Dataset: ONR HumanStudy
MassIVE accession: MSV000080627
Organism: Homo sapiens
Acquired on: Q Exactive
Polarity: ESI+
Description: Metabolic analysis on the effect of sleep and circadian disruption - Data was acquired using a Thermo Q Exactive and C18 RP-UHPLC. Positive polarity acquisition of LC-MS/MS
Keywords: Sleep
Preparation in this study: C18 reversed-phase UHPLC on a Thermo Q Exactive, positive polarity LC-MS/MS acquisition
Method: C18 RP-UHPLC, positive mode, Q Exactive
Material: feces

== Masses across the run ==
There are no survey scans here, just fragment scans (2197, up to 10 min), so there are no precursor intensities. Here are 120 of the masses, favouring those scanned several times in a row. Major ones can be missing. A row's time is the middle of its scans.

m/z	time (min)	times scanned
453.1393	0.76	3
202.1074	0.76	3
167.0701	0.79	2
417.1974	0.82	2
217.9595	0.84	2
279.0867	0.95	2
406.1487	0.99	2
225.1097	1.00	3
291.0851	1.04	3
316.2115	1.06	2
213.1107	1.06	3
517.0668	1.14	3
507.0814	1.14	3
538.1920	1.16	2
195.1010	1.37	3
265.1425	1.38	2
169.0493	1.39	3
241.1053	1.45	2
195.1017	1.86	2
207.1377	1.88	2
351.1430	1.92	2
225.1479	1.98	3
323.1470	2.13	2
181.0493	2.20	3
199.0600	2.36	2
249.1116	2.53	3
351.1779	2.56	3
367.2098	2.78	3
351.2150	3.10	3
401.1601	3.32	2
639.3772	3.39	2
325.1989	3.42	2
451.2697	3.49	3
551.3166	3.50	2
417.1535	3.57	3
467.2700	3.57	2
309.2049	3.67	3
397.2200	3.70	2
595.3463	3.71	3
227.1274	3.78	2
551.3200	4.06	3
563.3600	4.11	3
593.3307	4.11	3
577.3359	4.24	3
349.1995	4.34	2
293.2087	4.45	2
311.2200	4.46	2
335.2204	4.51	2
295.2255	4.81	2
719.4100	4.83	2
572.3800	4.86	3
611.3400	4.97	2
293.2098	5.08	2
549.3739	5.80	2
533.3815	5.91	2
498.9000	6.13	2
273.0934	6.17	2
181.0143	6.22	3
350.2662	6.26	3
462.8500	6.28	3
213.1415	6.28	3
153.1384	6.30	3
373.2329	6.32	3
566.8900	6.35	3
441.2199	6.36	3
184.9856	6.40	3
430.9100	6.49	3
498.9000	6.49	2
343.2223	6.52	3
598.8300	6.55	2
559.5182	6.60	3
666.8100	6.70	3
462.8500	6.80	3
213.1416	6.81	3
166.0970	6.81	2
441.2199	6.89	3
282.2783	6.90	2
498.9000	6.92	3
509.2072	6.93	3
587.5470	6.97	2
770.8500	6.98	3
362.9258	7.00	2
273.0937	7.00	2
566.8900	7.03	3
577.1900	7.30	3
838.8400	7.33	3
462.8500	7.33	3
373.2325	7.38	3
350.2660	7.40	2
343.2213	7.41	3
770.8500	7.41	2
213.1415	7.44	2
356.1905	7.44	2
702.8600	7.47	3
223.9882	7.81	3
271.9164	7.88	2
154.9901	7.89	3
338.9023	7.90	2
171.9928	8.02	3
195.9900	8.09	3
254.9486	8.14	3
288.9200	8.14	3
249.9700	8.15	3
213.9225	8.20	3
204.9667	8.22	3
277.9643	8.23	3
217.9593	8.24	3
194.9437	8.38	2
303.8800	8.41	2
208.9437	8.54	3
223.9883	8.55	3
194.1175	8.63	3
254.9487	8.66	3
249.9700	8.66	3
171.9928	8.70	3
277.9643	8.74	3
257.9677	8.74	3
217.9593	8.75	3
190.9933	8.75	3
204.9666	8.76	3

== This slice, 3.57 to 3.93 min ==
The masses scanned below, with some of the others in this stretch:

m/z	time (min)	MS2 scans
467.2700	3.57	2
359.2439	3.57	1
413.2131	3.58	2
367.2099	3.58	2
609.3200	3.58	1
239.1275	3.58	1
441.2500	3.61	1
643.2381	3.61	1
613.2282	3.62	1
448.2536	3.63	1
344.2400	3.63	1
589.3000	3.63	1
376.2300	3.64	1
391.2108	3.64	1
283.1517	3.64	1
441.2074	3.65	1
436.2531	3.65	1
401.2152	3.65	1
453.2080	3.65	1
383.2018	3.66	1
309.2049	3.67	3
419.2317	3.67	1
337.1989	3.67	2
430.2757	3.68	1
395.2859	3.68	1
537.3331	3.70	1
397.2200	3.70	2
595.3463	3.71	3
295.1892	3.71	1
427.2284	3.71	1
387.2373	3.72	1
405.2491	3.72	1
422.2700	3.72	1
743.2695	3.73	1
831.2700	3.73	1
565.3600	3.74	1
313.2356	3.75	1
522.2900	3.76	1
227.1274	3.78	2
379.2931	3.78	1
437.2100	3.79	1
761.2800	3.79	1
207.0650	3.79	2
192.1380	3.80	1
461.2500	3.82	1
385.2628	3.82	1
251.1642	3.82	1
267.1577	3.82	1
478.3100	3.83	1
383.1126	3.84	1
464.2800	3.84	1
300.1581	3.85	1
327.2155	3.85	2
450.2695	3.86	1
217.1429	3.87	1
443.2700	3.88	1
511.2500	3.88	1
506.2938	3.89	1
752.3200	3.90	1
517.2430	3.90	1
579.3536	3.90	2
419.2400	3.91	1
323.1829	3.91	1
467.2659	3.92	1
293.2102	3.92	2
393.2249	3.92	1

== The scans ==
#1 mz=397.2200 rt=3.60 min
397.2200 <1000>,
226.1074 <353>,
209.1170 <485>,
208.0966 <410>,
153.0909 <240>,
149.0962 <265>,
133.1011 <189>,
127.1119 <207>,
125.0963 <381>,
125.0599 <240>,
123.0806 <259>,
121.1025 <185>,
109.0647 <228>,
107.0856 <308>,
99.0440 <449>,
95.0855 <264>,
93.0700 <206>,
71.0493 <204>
Ion formula probably C19H34NaO7+. This spectrum alone may not be enough to confirm it.
Peak formulas, by exact mass: m/z 397.2200 C19H34NaO7+ precursor; m/z 209.1170 C12H17O3+; m/z 153.0909 C9H13O2+; m/z 149.0962 C10H13O+; m/z 133.1011 C10H13+; m/z 127.1119 C8H15O+; m/z 125.0599 C7H9O2+; m/z 109.0647 C7H9O+; m/z 107.0856 C8H11+; m/z 99.0440 C5H7O2+; m/z 95.0855 C7H11+; m/z 93.0700 C7H9+; m/z 71.0493 C4H7O+

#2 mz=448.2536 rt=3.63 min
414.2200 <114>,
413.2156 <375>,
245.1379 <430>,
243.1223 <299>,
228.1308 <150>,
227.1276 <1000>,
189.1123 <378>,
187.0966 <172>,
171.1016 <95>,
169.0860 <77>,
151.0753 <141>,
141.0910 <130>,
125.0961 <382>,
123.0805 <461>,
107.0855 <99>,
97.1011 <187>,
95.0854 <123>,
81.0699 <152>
Ion formula probably C21H38NO9+.
Peak formulas, by exact mass: m/z 413.2156 C21H33O8+ (H2O + NH3 lost); m/z 245.1379 C12H21O5+; m/z 243.1223 C12H19O5+; m/z 227.1276 C12H19O4+; m/z 189.1123 C9H17O4+; m/z 187.0966 C9H15O4+; m/z 171.1016 C9H15O3+; m/z 169.0860 C9H13O3+; m/z 151.0753 C9H11O2+; m/z 141.0910 C8H13O2+; m/z 107.0855 C8H11+; m/z 97.1011 C7H13+; m/z 95.0854 C7H11+; m/z 81.0699 C6H9+

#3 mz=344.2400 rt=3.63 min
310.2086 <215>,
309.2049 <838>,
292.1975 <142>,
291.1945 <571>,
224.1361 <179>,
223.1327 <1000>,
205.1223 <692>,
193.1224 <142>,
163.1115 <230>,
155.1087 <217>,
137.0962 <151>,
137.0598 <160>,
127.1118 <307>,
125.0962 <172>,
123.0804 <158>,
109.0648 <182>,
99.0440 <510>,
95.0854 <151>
Likely formula C18H30O5 ([M+NH4]+, ion C18H34NO5+). A better scan would help confirm this.
Peak formulas, by exact mass: m/z 309.2049 C18H29O4+ (H2O + NH3 lost); m/z 291.1945 C18H27O3+ (2 H2O + NH3 lost); m/z 163.1115 C11H15O+; m/z 137.0962 C9H13O+; m/z 137.0598 C8H9O2+; m/z 127.1118 C8H15O+; m/z 109.0648 C7H9O+; m/z 99.0440 C5H7O2+; m/z 95.0854 C7H11+

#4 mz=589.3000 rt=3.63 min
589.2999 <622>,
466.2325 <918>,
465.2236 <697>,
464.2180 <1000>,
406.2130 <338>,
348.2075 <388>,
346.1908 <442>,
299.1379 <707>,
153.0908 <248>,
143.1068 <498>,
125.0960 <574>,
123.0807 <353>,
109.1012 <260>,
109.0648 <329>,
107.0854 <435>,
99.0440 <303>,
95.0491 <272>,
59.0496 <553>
Likely formula C33H40N4O6 ([M+H]+, ion C33H41N4O6+). Class: Tetrapyrroles and derivatives. A better scan would help confirm this.
Peak formulas, by exact mass: m/z 589.2999 C33H41N4O6+ precursor; m/z 466.2325 C26H32N3O5+; m/z 465.2236 C28H33O6+; m/z 406.2130 C24H28N3O3+; m/z 348.2075 C22H26N3O+; m/z 346.1908 C22H24N3O+; m/z 299.1379 C17H19N2O3+; m/z 153.0908 C9H13O2+; m/z 143.1068 C8H15O2+; m/z 109.1012 C8H13+; m/z 109.0648 C7H9O+; m/z 107.0854 C8H11+; m/z 99.0440 C5H7O2+; m/z 95.0491 C6H7O+; m/z 59.0496 C3H7O+
Chance of each structure for C33H40N4O6 [M+H]+: CC=C1C(=CC2=NC(=Cc3[nH]c(CC4NC(=O)C(CC)=C4C)c(C)c3CCC(=O)O)C(CCC(=O)O)=C2C)NC(=O)C1C (in silico): 0.12; something else: 0.88

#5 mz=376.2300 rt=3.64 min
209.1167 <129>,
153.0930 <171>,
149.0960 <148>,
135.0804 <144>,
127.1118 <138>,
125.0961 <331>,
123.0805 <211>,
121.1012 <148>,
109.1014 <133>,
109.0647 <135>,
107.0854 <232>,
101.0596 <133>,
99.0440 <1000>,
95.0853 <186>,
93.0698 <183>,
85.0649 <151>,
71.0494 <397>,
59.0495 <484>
Likely formula C18H30O7 ([M+NH4]+, ion C18H34NO7+). A better scan would help confirm this.
Peak formulas, by exact mass: m/z 149.0960 C10H13O+; m/z 135.0804 C9H11O+; m/z 127.1118 C8H15O+; m/z 121.1012 C9H13+; m/z 109.1014 C8H13+; m/z 109.0647 C7H9O+; m/z 107.0854 C8H11+; m/z 101.0596 C5H9O2+; m/z 99.0440 C5H7O2+; m/z 95.0853 C7H11+; m/z 93.0698 C7H9+; m/z 85.0649 C5H9O+; m/z 71.0494 C4H7O+; m/z 59.0495 C3H7O+

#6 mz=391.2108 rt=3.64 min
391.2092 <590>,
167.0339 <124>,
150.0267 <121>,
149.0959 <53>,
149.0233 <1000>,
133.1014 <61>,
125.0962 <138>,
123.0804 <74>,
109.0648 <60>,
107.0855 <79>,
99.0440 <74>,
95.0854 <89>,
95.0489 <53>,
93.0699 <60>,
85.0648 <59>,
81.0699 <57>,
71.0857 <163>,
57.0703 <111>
Ion formula probably C20H32NaO6+.
Peak formulas, by exact mass: m/z 391.2092 C20H32NaO6+ precursor; m/z 167.0339 C8H7O4+; m/z 149.0959 C10H13O+; m/z 149.0233 C8H5O3+; m/z 133.1014 C10H13+; m/z 109.0648 C7H9O+; m/z 107.0855 C8H11+; m/z 99.0440 C5H7O2+; m/z 95.0854 C7H11+; m/z 95.0489 C6H7O+; m/z 93.0699 C7H9+; m/z 85.0648 C5H9O+; m/z 81.0699 C6H9+; m/z 71.0857 C5H11+; m/z 57.0703 C4H9+

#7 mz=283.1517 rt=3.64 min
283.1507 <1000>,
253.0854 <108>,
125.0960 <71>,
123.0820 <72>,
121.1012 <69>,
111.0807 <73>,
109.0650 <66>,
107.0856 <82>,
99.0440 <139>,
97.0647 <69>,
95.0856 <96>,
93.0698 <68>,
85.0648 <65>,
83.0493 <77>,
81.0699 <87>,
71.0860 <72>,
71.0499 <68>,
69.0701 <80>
By mass alone: 121.1012 C9H13+, 107.0856 C8H11+, 95.0856 C7H11+, 93.0698 C7H9+, 81.0699 C6H9+, 71.0860 C5H11+, 71.0499 C4H7O+, 69.0701 C5H9+. Formula: undetermined. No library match.

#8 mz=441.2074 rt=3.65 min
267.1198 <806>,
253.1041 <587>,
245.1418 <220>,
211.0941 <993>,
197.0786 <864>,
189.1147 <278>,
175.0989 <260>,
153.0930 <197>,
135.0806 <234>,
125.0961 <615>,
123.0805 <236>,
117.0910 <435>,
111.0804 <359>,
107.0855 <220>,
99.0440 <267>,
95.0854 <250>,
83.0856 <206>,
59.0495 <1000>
Likely formula C20H34O9 ([M+Na]+, ion C20H34NaO9+).
Peak formulas, by exact mass: m/z 267.1198 C12H20NaO5+; m/z 253.1041 C11H18NaO5+; m/z 211.0941 C9H16NaO4+; m/z 197.0786 C8H14NaO4+; m/z 135.0806 C9H11O+; m/z 117.0910 C6H13O2+; m/z 111.0804 C7H11O+; m/z 107.0855 C8H11+; m/z 99.0440 C5H7O2+; m/z 95.0854 C7H11+; m/z 83.0856 C6H11+; m/z 59.0495 C3H7O+

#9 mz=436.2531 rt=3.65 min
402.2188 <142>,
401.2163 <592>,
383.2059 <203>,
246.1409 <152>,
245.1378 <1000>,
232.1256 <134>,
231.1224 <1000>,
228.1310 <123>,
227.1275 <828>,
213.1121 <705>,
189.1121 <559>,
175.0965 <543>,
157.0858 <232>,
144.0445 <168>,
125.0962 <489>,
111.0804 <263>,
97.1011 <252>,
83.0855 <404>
Elutes with scan 8, and the two masses fit one molecule, C20H34O9, as [M+Na]+ there and [M+NH4]+ here. The ion is then C20H38NO9+.
Peak formulas, by exact mass: m/z 401.2163 C20H33O8+ (H2O + NH3 lost); m/z 383.2059 C20H31O7+ (2 H2O + NH3 lost); m/z 245.1378 C12H21O5+; m/z 231.1224 C11H19O5+; m/z 227.1275 C12H19O4+; m/z 213.1121 C11H17O4+; m/z 189.1121 C9H17O4+; m/z 175.0965 C8H15O4+; m/z 157.0858 C8H13O3+; m/z 111.0804 C7H11O+; m/z 97.1011 C7H13+; m/z 83.0855 C6H11+

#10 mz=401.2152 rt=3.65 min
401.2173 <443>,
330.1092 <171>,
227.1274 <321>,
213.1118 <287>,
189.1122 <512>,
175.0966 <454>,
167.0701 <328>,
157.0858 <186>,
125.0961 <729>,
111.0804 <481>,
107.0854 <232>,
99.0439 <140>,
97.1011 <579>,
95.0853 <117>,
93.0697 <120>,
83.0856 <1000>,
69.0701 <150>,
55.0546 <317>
Ion formula probably C20H33O8+.
Peak formulas, by exact mass: m/z 401.2173 C20H33O8+ precursor; m/z 227.1274 C12H19O4+; m/z 213.1118 C11H17O4+; m/z 189.1122 C9H17O4+; m/z 175.0966 C8H15O4+; m/z 167.0701 C9H11O3+; m/z 157.0858 C8H13O3+; m/z 111.0804 C7H11O+; m/z 107.0854 C8H11+; m/z 99.0439 C5H7O2+; m/z 97.1011 C7H13+; m/z 95.0853 C7H11+; m/z 93.0697 C7H9+; m/z 83.0856 C6H11+; m/z 69.0701 C5H9+; m/z 55.0546 C4H7+

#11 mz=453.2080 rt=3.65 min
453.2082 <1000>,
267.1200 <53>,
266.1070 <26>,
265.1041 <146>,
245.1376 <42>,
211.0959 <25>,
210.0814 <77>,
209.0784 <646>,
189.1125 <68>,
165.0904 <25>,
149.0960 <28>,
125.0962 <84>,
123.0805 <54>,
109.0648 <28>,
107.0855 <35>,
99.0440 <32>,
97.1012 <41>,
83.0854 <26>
Likely formula C21H34O9 ([M+Na]+, ion C21H34NaO9+).
Peak formulas, by exact mass: m/z 453.2082 C21H34NaO9+ precursor; m/z 267.1200 C12H20NaO5+; m/z 265.1041 C12H18NaO5+; m/z 209.0784 C9H14NaO4+; m/z 189.1125 C9H17O4+; m/z 149.0960 C10H13O+; m/z 109.0648 C7H9O+; m/z 107.0855 C8H11+; m/z 99.0440 C5H7O2+; m/z 97.1012 C7H13+

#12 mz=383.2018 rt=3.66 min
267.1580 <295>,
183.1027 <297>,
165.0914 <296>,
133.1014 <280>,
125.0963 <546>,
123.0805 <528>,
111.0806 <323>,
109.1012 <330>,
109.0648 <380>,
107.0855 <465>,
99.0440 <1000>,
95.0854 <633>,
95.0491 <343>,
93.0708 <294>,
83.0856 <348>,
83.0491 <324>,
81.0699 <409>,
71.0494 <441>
By mass alone: 133.1014 C10H13+, 109.1012 C8H13+, 107.0855 C8H11+, 95.0854 C7H11+, 93.0708 C7H9+, 83.0856 C6H11+, 81.0699 C6H9+. Formula candidates: C17H36O5PS+ 0.31. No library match.

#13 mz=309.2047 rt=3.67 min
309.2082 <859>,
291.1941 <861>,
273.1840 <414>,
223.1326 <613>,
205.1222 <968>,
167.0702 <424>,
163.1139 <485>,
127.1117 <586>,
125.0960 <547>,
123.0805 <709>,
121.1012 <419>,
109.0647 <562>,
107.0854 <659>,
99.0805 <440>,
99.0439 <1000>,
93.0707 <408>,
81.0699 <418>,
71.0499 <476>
Appears at about the same time as scan 3, and the two masses fit one molecule, C18H30O5, as [M+NH4]+ there and [M+H-H2O]+ here. That would make the ion C18H29O4+.
Peak formulas, by exact mass: m/z 309.2082 C18H29O4+ precursor; m/z 291.1941 C18H27O3+ (H2O lost); m/z 273.1840 C18H25O2+ (2 H2O lost); m/z 223.1326 C13H19O3+ (C5H10O lost); m/z 205.1222 C13H17O2+; m/z 167.0702 C9H11O3+; m/z 127.1117 C8H15O+; m/z 121.1012 C9H13+; m/z 109.0647 C7H9O+; m/z 107.0854 C8H11+; m/z 99.0805 C6H11O+; m/z 99.0439 C5H7O2+; m/z 93.0707 C7H9+; m/z 81.0699 C6H9+; m/z 71.0499 C4H7O+

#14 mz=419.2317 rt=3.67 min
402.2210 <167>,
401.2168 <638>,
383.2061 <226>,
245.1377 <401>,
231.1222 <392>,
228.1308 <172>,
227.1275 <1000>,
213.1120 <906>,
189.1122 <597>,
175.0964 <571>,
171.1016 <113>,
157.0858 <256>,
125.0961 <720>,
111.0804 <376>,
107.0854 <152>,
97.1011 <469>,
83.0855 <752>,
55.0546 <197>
Ion formula probably C20H35O9+.
Peak formulas, by exact mass: m/z 401.2168 C20H33O8+ (H2O lost); m/z 383.2061 C20H31O7+ (2 H2O lost); m/z 245.1377 C12H21O5+; m/z 231.1222 C11H19O5+; m/z 227.1275 C12H19O4+; m/z 213.1120 C11H17O4+; m/z 189.1122 C9H17O4+; m/z 175.0964 C8H15O4+; m/z 171.1016 C9H15O3+; m/z 157.0858 C8H13O3+; m/z 111.0804 C7H11O+; m/z 107.0854 C8H11+; m/z 97.1011 C7H13+; m/z 83.0855 C6H11+; m/z 55.0546 C4H7+

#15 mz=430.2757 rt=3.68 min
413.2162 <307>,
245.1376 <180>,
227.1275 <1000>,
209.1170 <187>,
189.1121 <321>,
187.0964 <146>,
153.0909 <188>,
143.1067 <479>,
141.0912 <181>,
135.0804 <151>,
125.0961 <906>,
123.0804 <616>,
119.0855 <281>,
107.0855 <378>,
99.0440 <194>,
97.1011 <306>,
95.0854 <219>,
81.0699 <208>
Likely formula C22H36O7 ([M+NH4]+, ion C22H40NO7+).
Peak formulas, by exact mass: m/z 245.1376 C12H21O5+; m/z 227.1275 C12H19O4+; m/z 209.1170 C12H17O3+; m/z 189.1121 C9H17O4+; m/z 187.0964 C9H15O4+; m/z 153.0909 C9H13O2+; m/z 143.1067 C8H15O2+; m/z 141.0912 C8H13O2+; m/z 135.0804 C9H11O+; m/z 119.0855 C9H11+; m/z 107.0855 C8H11+; m/z 99.0440 C5H7O2+; m/z 97.1011 C7H13+; m/z 95.0854 C7H11+; m/z 81.0699 C6H9+

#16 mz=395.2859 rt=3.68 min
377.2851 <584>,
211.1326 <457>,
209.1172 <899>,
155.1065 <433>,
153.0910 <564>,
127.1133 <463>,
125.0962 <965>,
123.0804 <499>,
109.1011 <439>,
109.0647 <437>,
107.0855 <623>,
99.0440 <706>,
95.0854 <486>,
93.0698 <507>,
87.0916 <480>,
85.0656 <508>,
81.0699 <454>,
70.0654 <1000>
Ion formula probably C22H39N2O4+.
Peak formulas, by exact mass: m/z 211.1326 C12H19O3+; m/z 209.1172 C12H17O3+; m/z 155.1065 C9H15O2+; m/z 153.0910 C9H13O2+; m/z 109.1011 C8H13+; m/z 109.0647 C7H9O+; m/z 107.0855 C8H11+; m/z 99.0440 C5H7O2+; m/z 95.0854 C7H11+; m/z 93.0698 C7H9+; m/z 87.0916 C4H11N2+; m/z 85.0656 C5H9O+; m/z 81.0699 C6H9+; m/z 70.0654 C4H8N+

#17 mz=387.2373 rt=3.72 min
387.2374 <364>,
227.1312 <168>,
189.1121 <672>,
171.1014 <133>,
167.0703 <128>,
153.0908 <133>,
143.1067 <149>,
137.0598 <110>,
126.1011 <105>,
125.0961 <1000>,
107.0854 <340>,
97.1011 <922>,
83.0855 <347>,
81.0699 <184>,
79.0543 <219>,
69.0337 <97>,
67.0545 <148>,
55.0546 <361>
Ion formula C20H35O7+; adduct and structure open.
Peak formulas, by exact mass: m/z 387.2374 C20H35O7+ precursor; m/z 189.1121 C9H17O4+; m/z 171.1014 C9H15O3+; m/z 167.0703 C9H11O3+; m/z 153.0908 C9H13O2+; m/z 143.1067 C8H15O2+; m/z 137.0598 C8H9O2+; m/z 107.0854 C8H11+; m/z 97.1011 C7H13+; m/z 83.0855 C6H11+; m/z 81.0699 C6H9+; m/z 79.0543 C6H7+; m/z 69.0337 C4H5O+; m/z 67.0545 C5H7+; m/z 55.0546 C4H7+

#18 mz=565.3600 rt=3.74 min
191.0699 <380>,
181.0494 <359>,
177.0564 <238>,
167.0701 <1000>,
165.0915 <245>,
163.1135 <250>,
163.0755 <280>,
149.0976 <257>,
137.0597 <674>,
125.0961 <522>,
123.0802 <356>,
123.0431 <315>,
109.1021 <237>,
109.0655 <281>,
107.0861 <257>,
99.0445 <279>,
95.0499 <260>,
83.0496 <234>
By mass alone: 109.1021 C8H13+, 109.0655 C7H9O+, 107.0861 C8H11+, 95.0499 C6H7O+. Formula candidates: C27H54N2O8P+ 0.09. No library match.

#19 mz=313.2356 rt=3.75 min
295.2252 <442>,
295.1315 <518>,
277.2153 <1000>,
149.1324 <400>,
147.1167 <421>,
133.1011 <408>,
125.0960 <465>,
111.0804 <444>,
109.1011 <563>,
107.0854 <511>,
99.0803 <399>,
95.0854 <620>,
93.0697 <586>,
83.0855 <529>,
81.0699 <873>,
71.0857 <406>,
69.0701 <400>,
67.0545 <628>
Ion formula C18H33O4+; adduct and structure open.
Peak formulas, by exact mass: m/z 295.2252 C18H31O3+ (H2O lost); m/z 277.2153 C18H29O2+ (2 H2O lost); m/z 149.1324 C11H17+; m/z 147.1167 C11H15+; m/z 133.1011 C10H13+; m/z 111.0804 C7H11O+; m/z 109.1011 C8H13+; m/z 107.0854 C8H11+; m/z 99.0803 C6H11O+; m/z 95.0854 C7H11+; m/z 93.0697 C7H9+; m/z 83.0855 C6H11+; m/z 81.0699 C6H9+; m/z 71.0857 C5H11+; m/z 69.0701 C5H9+; m/z 67.0545 C5H7+

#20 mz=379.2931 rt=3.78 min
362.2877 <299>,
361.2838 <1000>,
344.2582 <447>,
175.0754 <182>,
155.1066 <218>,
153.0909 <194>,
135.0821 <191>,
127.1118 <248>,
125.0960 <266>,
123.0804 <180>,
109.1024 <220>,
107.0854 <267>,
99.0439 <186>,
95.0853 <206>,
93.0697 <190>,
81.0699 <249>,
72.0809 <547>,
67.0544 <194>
Ion formula probably C22H39N2O3+. A better scan would help confirm this.
Peak formulas, by exact mass: m/z 361.2838 C22H37N2O2+ (H2O lost); m/z 344.2582 C22H34NO2+ (H2O + NH3 lost); m/z 175.0754 C11H11O2+; m/z 155.1066 C9H15O2+; m/z 153.0909 C9H13O2+; m/z 127.1118 C8H15O+; m/z 109.1024 C8H13+; m/z 107.0854 C8H11+; m/z 99.0439 C5H7O2+; m/z 95.0853 C7H11+; m/z 93.0697 C7H9+; m/z 81.0699 C6H9+; m/z 72.0809 C4H10N+; m/z 67.0544 C5H7+

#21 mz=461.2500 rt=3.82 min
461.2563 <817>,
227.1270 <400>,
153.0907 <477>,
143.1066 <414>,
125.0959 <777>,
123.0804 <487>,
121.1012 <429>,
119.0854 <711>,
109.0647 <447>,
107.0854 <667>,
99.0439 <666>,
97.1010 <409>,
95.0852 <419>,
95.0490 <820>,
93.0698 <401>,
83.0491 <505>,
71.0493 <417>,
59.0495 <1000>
Likely formula C26H36O7 ([M+H]+, ion C26H37O7+). A better scan would help confirm this.
Peak formulas, by exact mass: m/z 461.2563 C26H37O7+ precursor; m/z 227.1270 C12H19O4+; m/z 153.0907 C9H13O2+; m/z 143.1066 C8H15O2+; m/z 121.1012 C9H13+; m/z 119.0854 C9H11+; m/z 109.0647 C7H9O+; m/z 107.0854 C8H11+; m/z 99.0439 C5H7O2+; m/z 97.1010 C7H13+; m/z 95.0852 C7H11+; m/z 95.0490 C6H7O+; m/z 93.0698 C7H9+; m/z 83.0491 C5H7O+; m/z 71.0493 C4H7O+; m/z 59.0495 C3H7O+

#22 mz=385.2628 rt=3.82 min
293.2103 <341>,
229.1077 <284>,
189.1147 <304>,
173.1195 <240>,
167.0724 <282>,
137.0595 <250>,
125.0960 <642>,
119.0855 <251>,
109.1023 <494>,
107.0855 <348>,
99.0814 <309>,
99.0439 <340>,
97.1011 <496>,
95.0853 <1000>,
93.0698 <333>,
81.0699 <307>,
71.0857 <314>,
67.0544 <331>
By mass alone: 119.0855 C9H11+, 109.1023 C8H13+, 107.0855 C8H11+, 99.0814 C6H11O+, 97.1011 C7H13+, 95.0853 C7H11+, 93.0698 C7H9+, 81.0699 C6H9+, 71.0857 C5H11+, 67.0544 C5H7+. Formula: undetermined. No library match.

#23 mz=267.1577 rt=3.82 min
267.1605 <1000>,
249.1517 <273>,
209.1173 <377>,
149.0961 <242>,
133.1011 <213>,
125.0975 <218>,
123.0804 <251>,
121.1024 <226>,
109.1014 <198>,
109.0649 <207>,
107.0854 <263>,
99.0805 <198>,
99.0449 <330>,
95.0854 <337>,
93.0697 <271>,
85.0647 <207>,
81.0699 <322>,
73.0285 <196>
Ion formula probably C15H23O4+.
Peak formulas, by exact mass: m/z 267.1605 C15H23O4+ precursor; m/z 209.1173 C12H17O3+ (C3H6O lost); m/z 149.0961 C10H13O+; m/z 133.1011 C10H13+; m/z 109.1014 C8H13+; m/z 109.0649 C7H9O+; m/z 107.0854 C8H11+; m/z 99.0805 C6H11O+; m/z 99.0449 C5H7O2+; m/z 95.0854 C7H11+; m/z 93.0697 C7H9+; m/z 85.0647 C5H9O+; m/z 81.0699 C6H9+; m/z 73.0285 C3H5O2+

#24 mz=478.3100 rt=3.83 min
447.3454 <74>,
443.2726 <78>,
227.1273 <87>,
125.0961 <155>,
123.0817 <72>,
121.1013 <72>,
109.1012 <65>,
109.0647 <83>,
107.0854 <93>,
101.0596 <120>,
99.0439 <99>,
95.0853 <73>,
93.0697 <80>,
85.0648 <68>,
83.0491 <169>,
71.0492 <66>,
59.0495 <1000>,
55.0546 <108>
By mass alone: 121.1013 C9H13+, 109.1012 C8H13+, 107.0854 C8H11+, 95.0853 C7H11+, 93.0697 C7H9+, 59.0495 C3H7O+, 55.0546 C4H7+. Formula candidates: C26H44N3O3S+ 0.08. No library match.

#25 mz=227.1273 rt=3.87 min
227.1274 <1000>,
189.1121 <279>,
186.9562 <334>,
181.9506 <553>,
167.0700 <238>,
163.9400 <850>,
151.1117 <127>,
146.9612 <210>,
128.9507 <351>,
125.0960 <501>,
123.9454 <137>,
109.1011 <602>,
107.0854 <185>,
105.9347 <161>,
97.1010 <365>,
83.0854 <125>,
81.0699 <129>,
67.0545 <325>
Ion formula C12H19O4+; adduct and structure open. A better scan would help confirm this.
Peak formulas, by exact mass: m/z 227.1274 C12H19O4+ precursor; m/z 189.1121 C9H17O4+ (C3H2 lost); m/z 167.0700 C9H11O3+ (C3H8O lost); m/z 151.1117 C10H15O+ (C2H4O3 lost); m/z 109.1011 C8H13+; m/z 107.0854 C8H11+; m/z 97.1010 C7H13+; m/z 83.0854 C6H11+; m/z 81.0699 C6H9+; m/z 67.0545 C5H7+

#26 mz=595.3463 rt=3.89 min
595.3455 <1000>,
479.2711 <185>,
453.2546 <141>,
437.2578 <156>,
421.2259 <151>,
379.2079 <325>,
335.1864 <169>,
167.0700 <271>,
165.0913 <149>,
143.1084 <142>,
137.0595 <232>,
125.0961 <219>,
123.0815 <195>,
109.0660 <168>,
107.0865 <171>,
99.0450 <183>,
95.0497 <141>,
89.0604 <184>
Ion formula probably C32H51O10+. Another ion of the same compound would help confirm this.
Peak formulas, by exact mass: m/z 595.3455 C32H51O10+ precursor; m/z 335.1864 C19H27O5+; m/z 167.0700 C9H11O3+; m/z 165.0913 C10H13O2+; m/z 137.0595 C8H9O2+; m/z 109.0660 C7H9O+; m/z 107.0865 C8H11+; m/z 99.0450 C5H7O2+; m/z 95.0497 C6H7O+; m/z 89.0604 C4H9O2+

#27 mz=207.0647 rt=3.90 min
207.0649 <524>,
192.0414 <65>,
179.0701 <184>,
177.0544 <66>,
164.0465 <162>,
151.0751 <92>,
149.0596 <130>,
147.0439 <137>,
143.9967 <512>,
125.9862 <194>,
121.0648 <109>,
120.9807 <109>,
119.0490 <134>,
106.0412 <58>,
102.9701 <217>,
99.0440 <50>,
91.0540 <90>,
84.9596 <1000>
Ion formula probably C11H11O4+. Much of the strong signal is not assigned to this ion.

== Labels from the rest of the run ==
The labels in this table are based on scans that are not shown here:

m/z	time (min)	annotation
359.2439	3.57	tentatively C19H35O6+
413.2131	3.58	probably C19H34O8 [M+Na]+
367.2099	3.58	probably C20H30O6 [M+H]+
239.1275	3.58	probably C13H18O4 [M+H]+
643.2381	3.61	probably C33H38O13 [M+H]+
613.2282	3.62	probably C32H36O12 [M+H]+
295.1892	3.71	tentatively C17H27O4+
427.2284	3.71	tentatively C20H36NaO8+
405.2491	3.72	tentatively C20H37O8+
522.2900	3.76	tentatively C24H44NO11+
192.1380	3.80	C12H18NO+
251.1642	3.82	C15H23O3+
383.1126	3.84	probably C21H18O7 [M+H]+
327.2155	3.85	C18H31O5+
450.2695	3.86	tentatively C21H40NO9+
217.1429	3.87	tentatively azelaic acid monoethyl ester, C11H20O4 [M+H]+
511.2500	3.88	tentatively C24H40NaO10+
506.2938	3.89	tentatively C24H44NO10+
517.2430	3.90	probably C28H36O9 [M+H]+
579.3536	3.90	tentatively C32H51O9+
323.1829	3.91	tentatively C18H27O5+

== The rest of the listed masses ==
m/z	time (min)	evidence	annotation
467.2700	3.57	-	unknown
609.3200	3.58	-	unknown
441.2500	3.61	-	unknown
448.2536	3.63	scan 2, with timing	probably [M+NH4]+ of the molecule that gives 453.2080 (C21H34O9)
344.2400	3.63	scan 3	probably C18H30O5 [M+NH4]+
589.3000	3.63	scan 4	probably C33H40N4O6 [M+H]+
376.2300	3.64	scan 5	probably C18H30O7 [M+NH4]+
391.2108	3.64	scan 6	tentatively C20H32NaO6+
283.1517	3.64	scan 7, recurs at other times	unknown (perhaps background, or a peak's tail)
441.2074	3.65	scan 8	probably C20H34O9 [M+Na]+
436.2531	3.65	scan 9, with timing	probably [M+NH4]+ of the molecule that gives 441.2074 (C20H34O9)
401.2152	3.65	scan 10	tentatively C20H33O8+
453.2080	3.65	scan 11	probably C21H34O9 [M+Na]+
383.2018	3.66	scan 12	unknown
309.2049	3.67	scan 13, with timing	probably [M+H-H2O]+ of the molecule that gives 344.2400 (C18H30O5)
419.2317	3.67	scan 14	tentatively C20H35O9+
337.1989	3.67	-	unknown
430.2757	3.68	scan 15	probably C22H36O7 [M+NH4]+
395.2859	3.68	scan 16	tentatively C22H39N2O4+
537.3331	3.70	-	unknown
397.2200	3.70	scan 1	tentatively C19H34NaO7+
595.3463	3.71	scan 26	tentatively C32H51O10+
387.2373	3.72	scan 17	C20H35O7+
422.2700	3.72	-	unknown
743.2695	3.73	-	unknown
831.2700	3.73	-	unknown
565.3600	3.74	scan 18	unknown
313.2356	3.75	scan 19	C18H33O4+
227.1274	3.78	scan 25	probably C12H19O4+
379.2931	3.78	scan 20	tentatively C22H39N2O3+
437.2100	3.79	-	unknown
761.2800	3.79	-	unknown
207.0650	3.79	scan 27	tentatively C11H11O4+ (the spectrum may be mixed)
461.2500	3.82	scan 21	probably C26H36O7 [M+H]+
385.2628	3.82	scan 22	unknown
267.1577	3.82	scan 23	tentatively C15H23O4+
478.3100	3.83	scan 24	unknown
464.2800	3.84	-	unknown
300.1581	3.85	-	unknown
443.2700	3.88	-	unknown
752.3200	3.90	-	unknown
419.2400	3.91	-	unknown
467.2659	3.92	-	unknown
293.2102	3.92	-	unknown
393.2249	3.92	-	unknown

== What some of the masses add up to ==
- At 3.63 min, 2 masses probably come from one molecule, C18H30O5: 344.2400 [M+NH4]+ and 309.2049 [M+H-H2O]+.
- At 3.65 min, 2 masses probably come from one molecule, C20H34O9: 441.2074 [M+Na]+ and 436.2531 [M+NH4]+.
- At 3.65 min, 2 masses probably come from one molecule, C21H34O9: 453.2080 [M+Na]+ and 448.2536 [M+NH4]+.